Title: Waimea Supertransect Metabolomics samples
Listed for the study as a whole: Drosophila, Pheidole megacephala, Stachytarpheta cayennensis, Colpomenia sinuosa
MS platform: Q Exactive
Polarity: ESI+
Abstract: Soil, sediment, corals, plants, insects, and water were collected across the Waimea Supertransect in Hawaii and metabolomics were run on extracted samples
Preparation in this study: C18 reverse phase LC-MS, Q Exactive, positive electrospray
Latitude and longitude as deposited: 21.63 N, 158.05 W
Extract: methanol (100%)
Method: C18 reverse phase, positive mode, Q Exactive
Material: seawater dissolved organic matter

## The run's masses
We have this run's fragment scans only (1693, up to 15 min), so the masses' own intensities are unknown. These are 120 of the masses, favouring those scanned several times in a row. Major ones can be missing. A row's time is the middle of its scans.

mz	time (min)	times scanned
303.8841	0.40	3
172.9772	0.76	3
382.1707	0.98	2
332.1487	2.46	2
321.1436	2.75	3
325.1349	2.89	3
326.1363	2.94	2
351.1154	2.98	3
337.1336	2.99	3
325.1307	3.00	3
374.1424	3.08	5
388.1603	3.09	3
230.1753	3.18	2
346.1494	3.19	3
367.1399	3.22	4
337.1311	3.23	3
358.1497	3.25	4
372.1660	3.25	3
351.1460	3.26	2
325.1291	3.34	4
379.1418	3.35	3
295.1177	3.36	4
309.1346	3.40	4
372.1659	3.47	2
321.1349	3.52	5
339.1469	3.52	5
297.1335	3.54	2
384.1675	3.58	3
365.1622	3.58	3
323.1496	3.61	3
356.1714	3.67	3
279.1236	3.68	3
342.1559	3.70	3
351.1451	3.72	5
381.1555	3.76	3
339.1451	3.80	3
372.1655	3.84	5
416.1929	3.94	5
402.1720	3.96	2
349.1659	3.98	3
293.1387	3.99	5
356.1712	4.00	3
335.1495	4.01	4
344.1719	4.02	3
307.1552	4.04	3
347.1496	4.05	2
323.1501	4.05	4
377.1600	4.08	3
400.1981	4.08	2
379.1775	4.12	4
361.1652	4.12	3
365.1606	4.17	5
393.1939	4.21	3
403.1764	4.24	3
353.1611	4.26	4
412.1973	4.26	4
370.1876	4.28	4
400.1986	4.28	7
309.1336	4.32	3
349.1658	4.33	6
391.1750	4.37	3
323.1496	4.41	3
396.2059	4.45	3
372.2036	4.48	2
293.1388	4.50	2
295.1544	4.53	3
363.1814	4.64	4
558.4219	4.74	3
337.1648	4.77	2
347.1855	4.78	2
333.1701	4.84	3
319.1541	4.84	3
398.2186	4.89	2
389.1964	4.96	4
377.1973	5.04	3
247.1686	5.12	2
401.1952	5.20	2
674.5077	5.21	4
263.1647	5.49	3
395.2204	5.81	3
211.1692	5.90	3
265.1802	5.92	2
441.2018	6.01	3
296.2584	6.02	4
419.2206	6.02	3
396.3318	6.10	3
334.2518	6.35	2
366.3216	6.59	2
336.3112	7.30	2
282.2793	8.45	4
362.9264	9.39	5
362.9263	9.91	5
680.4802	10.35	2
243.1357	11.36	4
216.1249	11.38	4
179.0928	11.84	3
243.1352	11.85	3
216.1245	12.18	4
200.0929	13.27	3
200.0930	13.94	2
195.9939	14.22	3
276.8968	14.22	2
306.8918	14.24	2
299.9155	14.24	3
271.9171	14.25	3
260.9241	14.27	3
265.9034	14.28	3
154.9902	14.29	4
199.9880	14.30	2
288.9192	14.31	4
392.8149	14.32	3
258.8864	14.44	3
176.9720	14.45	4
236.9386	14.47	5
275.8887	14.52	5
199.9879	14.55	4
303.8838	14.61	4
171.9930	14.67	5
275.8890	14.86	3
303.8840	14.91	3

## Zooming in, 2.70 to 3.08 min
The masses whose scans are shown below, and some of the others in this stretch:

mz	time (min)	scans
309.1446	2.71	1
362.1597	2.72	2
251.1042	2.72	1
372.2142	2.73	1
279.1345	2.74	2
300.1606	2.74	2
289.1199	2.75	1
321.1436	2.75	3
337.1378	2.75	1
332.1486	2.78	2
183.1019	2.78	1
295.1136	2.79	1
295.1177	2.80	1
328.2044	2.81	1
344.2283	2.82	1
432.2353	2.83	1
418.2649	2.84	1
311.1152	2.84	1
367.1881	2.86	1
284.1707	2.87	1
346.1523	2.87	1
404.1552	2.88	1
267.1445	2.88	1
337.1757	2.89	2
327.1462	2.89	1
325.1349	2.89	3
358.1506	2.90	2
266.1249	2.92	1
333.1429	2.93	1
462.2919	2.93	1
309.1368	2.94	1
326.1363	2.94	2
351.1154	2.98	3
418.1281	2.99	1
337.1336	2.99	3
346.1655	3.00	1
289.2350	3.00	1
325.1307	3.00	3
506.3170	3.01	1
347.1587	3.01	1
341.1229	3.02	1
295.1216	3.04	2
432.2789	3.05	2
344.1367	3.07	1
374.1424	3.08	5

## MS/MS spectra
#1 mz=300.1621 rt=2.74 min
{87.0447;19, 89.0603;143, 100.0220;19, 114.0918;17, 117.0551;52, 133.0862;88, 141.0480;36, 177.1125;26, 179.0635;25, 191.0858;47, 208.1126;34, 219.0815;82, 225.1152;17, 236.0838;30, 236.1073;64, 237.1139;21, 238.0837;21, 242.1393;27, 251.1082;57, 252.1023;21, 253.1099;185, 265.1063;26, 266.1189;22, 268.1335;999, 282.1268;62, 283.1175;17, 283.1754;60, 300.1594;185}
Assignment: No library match. No formula scored well. Small ions: 117.0551 C5H9O3+, 89.0603 C4H9O2+.

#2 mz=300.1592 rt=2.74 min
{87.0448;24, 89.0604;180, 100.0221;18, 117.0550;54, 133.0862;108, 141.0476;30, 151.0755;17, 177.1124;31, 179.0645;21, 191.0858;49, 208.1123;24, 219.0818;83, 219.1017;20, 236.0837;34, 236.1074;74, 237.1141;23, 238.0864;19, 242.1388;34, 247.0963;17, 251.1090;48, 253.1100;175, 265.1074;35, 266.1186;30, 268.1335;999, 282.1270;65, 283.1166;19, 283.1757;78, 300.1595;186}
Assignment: Likely formula C18H21NO3 ([M+H]+, ion C18H22NO3+). Confidence 0.87.
Peak formulas, by exact mass:
- 117.0550 C5H9O3+
- 191.0858 C15H11+
- 219.0818 C16H11O+
- 236.1074 C16H14NO+
- 251.1090 C17H15O2+
- 253.1100 C16H15NO2+•
- 268.1335 C17H18NO2+
- 300.1595 precursor
Ranked candidates for C18H21NO3 [M+H]+:
- Erysodine, COc1cc2c(cc1O)CCN1CC=C3C=CC(OC)CC321 (0.49)
- Erysovine, COc1cc2c(cc1O)C13CC(OC)C=CC1=CCN3CC2 (0.19)
- other (0.32)

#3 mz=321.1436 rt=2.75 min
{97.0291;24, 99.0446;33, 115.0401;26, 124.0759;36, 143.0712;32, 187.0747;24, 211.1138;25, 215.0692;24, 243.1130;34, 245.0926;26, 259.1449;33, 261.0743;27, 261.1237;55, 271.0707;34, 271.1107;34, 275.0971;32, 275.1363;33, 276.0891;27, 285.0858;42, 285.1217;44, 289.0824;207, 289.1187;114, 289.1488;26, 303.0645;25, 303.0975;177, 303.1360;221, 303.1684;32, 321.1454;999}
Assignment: The ion is C16H21N2O5+. This scan alone may not settle the call.

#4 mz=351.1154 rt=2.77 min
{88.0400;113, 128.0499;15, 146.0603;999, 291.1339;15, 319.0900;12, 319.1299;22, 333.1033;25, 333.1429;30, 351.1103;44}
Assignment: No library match. Ranked ion formulas (unconfirmed): C20H16FN2O3+ 0.57; C11H19N4O9+ 0.24; C14H20N2NaO7+ 0.15. Top candidate: [M+H]+ of C20H15FN2O3. Under C20H16FN2O3+: peaks explained: 146.0603 C9H8NO+, 88.0400 C3H6NO2+.

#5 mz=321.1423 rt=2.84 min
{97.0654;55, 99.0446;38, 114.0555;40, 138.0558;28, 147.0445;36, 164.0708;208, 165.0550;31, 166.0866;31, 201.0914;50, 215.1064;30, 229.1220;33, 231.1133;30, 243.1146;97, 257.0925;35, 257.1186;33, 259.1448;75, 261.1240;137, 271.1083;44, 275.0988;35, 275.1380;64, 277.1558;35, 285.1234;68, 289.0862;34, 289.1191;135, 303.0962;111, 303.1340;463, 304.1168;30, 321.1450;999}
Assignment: Likely metal adduct ion. Confidence 0.51.

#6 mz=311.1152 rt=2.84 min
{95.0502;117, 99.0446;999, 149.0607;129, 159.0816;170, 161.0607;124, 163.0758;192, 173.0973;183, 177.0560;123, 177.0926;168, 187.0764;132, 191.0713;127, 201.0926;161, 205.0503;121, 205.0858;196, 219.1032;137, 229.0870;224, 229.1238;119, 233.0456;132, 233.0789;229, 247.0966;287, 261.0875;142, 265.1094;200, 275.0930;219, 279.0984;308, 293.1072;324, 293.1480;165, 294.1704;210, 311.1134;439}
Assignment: Ion formula probably C15H19O7+. This scan alone may not settle the call. Confidence 0.71.
Peak formulas, by exact mass:
- 95.0502 C6H7O+
- 99.0446 C5H7O2+
- 149.0607 C9H9O2+
- 159.0816 C11H11O+
- 161.0607 C10H9O2+
- 163.0758 C10H11O2+
- 173.0973 C12H13O+
- 177.0560 C10H9O3+
- 177.0926 C11H13O2+
- 187.0764 C12H11O2+
- 191.0713 C11H11O3+
- 201.0926 C13H13O2+
- 205.0503 C11H9O4+
- 205.0858 C12H13O3+
- 219.1032 C13H15O3+
- 229.0870 C14H13O3+
- 233.0456 C12H9O5+
- 247.0966 C14H15O4+
- 265.1094 C14H17O5+
- 275.0930 C15H15O5+
- 311.1134 precursor

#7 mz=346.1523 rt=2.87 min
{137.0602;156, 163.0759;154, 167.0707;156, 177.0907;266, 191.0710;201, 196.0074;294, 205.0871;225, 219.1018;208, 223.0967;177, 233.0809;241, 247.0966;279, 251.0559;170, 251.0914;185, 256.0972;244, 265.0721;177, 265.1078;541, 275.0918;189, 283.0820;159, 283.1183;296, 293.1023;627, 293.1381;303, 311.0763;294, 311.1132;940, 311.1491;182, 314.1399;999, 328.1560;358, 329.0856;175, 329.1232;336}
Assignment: The ion is C15H24NO8+. Confidence 0.98.
Peak formulas, by exact mass:
- 137.0602 C8H9O2+
- 163.0759 C10H11O2+
- 167.0707 C9H11O3+
- 177.0907 C11H13O2+
- 205.0871 C12H13O3+
- 219.1018 C13H15O3+
- 223.0967 C12H15O4+
- 233.0809 C13H13O4+
- 247.0966 C14H15O4+
- 251.0559 C12H11O6+
- 251.0914 C13H15O5+
- 256.0972 C15H14NO3+
- 265.0721 C13H13O6+
- 265.1078 C14H17O5+
- 275.0918 C15H15O5+
- 283.0820 C13H15O7+
- 283.1183 C14H19O6+
- 293.1023 C15H17O6+
- 311.1132 C15H19O7+
- 329.1232 C15H21O8+

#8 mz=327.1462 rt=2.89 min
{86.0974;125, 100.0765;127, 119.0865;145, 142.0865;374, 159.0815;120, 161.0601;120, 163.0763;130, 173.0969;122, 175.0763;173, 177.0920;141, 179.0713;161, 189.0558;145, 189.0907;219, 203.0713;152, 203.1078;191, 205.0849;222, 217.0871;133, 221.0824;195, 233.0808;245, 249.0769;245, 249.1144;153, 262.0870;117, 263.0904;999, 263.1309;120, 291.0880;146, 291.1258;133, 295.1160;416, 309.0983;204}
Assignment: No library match. No formula scored well. Precursor loses 2 H2O to 291.1258, CH2O2 + H2O to 263.1309. Small ions: 119.0865 C9H11+, 100.0765 C5H10NO+, 86.0974 C5H12N+.

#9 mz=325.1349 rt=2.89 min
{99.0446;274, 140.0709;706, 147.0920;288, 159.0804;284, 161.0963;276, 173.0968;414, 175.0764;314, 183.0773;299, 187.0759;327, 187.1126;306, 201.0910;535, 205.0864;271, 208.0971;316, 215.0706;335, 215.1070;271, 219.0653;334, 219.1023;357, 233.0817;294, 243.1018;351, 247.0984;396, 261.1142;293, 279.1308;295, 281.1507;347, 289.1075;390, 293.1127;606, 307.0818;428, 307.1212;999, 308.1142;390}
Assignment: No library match. No formula scored well. Precursor loses CH2O2 to 279.1308. Small ions: 147.0920 C9H11N2+.

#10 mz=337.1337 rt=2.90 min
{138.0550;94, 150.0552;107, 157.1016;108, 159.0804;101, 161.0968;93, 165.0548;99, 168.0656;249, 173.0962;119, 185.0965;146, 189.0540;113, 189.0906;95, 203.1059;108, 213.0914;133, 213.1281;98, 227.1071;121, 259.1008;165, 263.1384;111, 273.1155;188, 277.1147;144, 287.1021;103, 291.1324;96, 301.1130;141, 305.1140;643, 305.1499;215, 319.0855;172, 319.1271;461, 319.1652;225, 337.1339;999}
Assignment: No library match. No formula scored well. Precursor loses 2 H2O to 301.1130, C2H4O2 to 277.1147. Small ions: 157.1016 C12H13+.

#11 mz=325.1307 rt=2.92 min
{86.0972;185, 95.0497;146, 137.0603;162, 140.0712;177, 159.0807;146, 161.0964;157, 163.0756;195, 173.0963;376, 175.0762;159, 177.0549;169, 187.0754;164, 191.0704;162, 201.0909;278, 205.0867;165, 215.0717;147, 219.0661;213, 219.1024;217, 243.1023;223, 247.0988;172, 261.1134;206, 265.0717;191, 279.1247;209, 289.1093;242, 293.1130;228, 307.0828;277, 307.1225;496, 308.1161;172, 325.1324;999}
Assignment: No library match. No formula scored well. Precursor loses H2O to 307.1225, 2 H2O to 289.1093, CH2O2 to 279.1247. Small ions: 86.0972 C5H12N+. Commonly read as 86.0972 (leucine or isoleucine immonium), though other structures fit.

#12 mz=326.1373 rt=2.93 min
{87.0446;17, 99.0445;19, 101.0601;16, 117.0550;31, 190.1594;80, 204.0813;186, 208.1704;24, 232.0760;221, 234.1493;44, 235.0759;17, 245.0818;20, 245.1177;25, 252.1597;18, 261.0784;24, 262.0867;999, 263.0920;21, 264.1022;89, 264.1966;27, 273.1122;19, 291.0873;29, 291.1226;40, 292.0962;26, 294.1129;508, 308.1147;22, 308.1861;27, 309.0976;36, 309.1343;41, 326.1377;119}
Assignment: Ion formula probably C17H21NNaO4+. Another ion of the same compound would help confirm this. Confidence 0.51.
Peak formulas, by exact mass:
- 190.1594 C13H20N+
- 204.0813 C15H10N+
- 234.1493 C14H20NO2+
- 294.1129 C16H17NNaO3+
- 326.1377 precursor

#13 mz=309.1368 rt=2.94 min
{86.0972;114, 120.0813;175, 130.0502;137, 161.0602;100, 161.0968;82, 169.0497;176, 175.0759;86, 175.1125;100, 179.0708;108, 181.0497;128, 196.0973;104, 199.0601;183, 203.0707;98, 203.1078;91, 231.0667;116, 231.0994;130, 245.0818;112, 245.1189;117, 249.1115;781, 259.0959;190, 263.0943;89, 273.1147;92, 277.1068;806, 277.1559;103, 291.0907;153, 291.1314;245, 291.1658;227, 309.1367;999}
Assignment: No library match. No formula scored well. Small ions: 120.0813 C8H10N+, 86.0972 C5H12N+. Commonly read as 120.0813 (phenylalanine immonium), though other structures fit.

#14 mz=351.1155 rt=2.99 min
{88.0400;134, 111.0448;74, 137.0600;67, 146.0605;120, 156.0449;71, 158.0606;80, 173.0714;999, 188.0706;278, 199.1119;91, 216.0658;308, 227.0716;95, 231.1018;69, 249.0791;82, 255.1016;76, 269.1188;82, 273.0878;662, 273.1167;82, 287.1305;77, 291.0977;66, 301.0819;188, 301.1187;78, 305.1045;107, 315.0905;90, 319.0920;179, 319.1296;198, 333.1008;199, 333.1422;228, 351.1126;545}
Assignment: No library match. No formula scored well. Precursor loses CH4O to 319.0920. Small ions: 88.0400 C3H6NO2+.

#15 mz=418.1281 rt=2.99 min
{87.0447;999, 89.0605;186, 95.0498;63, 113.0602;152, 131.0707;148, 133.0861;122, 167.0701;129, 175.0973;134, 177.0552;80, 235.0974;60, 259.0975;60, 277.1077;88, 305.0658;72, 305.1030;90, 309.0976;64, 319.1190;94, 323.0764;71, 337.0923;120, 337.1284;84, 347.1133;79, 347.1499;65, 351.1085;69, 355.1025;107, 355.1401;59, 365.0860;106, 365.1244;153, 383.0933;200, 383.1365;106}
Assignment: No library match. Ranked ion formulas (unconfirmed): C16H24N3O8S+ 0.13. Precursor loses H2O + NH3 to 383.0933. Small ions: 89.0605 C4H9O2+, 87.0447 C4H7O2+. Commonly read as 89.0605 (polyethylene glycol unit), though other structures fit.

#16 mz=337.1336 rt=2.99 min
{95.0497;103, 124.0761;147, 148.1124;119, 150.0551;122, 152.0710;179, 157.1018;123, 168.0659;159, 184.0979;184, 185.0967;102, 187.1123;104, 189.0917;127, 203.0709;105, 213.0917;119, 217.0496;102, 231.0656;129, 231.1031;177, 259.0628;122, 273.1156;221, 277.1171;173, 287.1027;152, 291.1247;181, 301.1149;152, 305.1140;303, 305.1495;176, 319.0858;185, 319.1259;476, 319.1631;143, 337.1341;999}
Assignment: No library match. No formula scored well. Precursor loses 2 H2O to 301.1149. Small ions: 157.1018 C12H13+, 148.1124 C10H14N+.

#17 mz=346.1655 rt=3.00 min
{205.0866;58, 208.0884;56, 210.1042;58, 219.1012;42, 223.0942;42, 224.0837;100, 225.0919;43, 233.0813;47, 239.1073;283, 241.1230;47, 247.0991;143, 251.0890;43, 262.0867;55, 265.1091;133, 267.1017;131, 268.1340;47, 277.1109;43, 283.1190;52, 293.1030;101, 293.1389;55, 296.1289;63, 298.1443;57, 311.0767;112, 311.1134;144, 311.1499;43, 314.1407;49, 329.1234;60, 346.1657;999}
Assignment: Likely formula C19H23NO5 ([M+H]+, ion C19H24NO5+). Confidence 0.76.
Peak formulas, by exact mass:
- 205.0866 C12H13O3+
- 208.0884 C15H12O+•
- 210.1042 C15H14O+•
- 219.1012 C13H15O3+
- 224.0837 C15H12O2+•
- 225.0919 C15H13O2+
- 233.0813 C13H13O4+
- 239.1073 C16H15O2+
- 241.1230 C16H17O2+
- 247.0991 C14H15O4+
- 262.0867 C17H12NO2+
- 265.1091 C14H17O5+
- 267.1017 C17H15O3+
- 268.1340 C17H18NO2+
- 277.1109 C18H15NO2+•
- 293.1389 C16H21O5+
- 296.1289 C18H18NO3+
- 298.1443 C18H20NO3+
- 314.1407 C18H20NO4+
- 346.1657 precursor

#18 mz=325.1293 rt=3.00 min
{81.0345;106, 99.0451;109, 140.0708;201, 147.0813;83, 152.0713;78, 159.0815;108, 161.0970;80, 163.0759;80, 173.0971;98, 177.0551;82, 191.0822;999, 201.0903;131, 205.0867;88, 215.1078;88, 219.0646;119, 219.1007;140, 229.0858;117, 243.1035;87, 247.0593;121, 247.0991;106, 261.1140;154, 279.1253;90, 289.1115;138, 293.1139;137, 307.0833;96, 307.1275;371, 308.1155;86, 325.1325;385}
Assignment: The ion is C16H21O7+. May be an in-source fragment.

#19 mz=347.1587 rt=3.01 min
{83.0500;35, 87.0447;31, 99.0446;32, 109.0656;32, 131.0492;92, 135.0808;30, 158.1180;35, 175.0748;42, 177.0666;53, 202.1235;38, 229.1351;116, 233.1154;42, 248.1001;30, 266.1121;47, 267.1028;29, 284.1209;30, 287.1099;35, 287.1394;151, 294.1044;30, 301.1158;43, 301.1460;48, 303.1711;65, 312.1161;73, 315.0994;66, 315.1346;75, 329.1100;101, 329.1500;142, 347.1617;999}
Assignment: Ion formula probably C18H23N2O5+. This scan alone may not settle the call. Confidence 0.51.
Peak formulas, by exact mass:
- 83.0500 C5H7O+
- 87.0447 C4H7O2+
- 99.0446 C5H7O2+
- 109.0656 C7H9O+
- 131.0492 C9H7O+
- 135.0808 C9H11O+
- 158.1180 C8H16NO2+
- 177.0666 C9H9N2O2+
- 202.1235 C13H16NO+
- 229.1351 C14H17N2O+
- 233.1154 C9H17N2O5+
- 267.1028 C17H15O3+
- 287.1394 C16H19N2O3+
- 303.1711 C17H23N2O3+
- 315.1346 C17H19N2O4+
- 329.1500 C18H21N2O4+
- 347.1617 precursor

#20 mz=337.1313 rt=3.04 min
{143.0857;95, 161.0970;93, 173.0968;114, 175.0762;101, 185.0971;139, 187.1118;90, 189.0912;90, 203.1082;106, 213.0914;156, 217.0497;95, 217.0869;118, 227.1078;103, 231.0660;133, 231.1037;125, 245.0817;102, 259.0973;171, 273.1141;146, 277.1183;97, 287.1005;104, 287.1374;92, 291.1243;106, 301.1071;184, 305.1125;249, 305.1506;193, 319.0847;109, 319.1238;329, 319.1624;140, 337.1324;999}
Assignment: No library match. No formula scored well. Small ions: 143.0857 C11H11+.

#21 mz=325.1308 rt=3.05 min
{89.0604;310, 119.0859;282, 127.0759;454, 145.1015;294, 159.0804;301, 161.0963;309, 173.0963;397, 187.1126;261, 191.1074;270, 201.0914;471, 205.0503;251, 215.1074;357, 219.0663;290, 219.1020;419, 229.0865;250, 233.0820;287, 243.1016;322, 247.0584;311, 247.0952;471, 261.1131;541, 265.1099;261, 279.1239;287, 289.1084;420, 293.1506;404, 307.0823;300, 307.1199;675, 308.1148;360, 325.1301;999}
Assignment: Ion formula probably C16H21O7+. May be an in-source fragment. Confidence 0.79.
Peak formulas, by exact mass:
- 89.0604 C4H9O2+
- 119.0859 C9H11+
- 127.0759 C7H11O2+
- 145.1015 C11H13+
- 159.0804 C11H11O+
- 161.0963 C11H13O+
- 173.0963 C12H13O+
- 187.1126 C13H15O+
- 191.1074 C12H15O2+
- 201.0914 C13H13O2+
- 205.0503 C11H9O4+
- 215.1074 C14H15O2+
- 219.0663 C12H11O4+
- 219.1020 C13H15O3+
- 229.0865 C14H13O3+
- 233.0820 C13H13O4+
- 243.1016 C15H15O3+
- 261.1131 C15H17O4+
- 265.1099 C14H17O5+
- 279.1239 C15H19O5+
- 289.1084 C16H17O5+
- 307.1199 C16H19O6+
- 325.1301 precursor

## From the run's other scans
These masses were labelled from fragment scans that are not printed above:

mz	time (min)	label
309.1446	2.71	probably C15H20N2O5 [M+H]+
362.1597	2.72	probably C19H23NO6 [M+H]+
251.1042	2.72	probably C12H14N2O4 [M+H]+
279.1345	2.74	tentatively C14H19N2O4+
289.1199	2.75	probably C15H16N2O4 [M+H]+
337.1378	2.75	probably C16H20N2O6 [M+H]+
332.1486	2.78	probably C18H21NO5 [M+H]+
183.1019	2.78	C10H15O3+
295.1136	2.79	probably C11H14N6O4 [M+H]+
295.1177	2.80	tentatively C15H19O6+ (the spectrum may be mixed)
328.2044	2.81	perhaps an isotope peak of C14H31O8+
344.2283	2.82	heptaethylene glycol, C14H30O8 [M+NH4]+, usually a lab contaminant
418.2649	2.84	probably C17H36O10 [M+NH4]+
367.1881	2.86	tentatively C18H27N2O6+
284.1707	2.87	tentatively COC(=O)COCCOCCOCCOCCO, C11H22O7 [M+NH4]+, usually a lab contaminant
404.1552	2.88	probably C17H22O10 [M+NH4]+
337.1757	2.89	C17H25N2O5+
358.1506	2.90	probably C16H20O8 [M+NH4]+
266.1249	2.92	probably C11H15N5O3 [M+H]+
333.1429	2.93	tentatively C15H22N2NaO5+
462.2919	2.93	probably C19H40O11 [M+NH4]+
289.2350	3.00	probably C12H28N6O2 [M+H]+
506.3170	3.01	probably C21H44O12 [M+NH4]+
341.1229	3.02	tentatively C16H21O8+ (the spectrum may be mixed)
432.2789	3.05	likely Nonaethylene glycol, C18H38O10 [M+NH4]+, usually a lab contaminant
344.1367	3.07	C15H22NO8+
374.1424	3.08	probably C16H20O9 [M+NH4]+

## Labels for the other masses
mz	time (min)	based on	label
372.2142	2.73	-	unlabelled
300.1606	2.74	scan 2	probably C18H21NO3 [M+H]+
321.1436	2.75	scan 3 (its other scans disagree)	probably C16H21N2O5+
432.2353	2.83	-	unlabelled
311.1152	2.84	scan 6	tentatively C15H19O7+
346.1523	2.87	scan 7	C15H24NO8+
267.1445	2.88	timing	probably [M+H]+ of the molecule that gives 284.1707 (tentatively COC(=O)COCCOCCOCCOCCO), usually a lab contaminant
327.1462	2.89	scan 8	unlabelled
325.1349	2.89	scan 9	unlabelled
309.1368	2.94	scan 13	unlabelled
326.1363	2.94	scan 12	tentatively C17H21NNaO4+
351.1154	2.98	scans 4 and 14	unlabelled
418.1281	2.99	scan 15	unlabelled
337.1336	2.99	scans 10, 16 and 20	unlabelled
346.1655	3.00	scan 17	probably C19H23NO5 [M+H]+
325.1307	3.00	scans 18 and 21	probably C16H21O7+
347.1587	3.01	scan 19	tentatively C18H23N2O5+
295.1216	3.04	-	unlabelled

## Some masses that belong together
- At 2.87 min, 2 masses probably come from one molecule, tentatively COC(=O)COCCOCCOCCOCCO (C11H22O7), usually a lab contaminant: 284.1707 [M+NH4]+ and 267.1445 [M+H]+.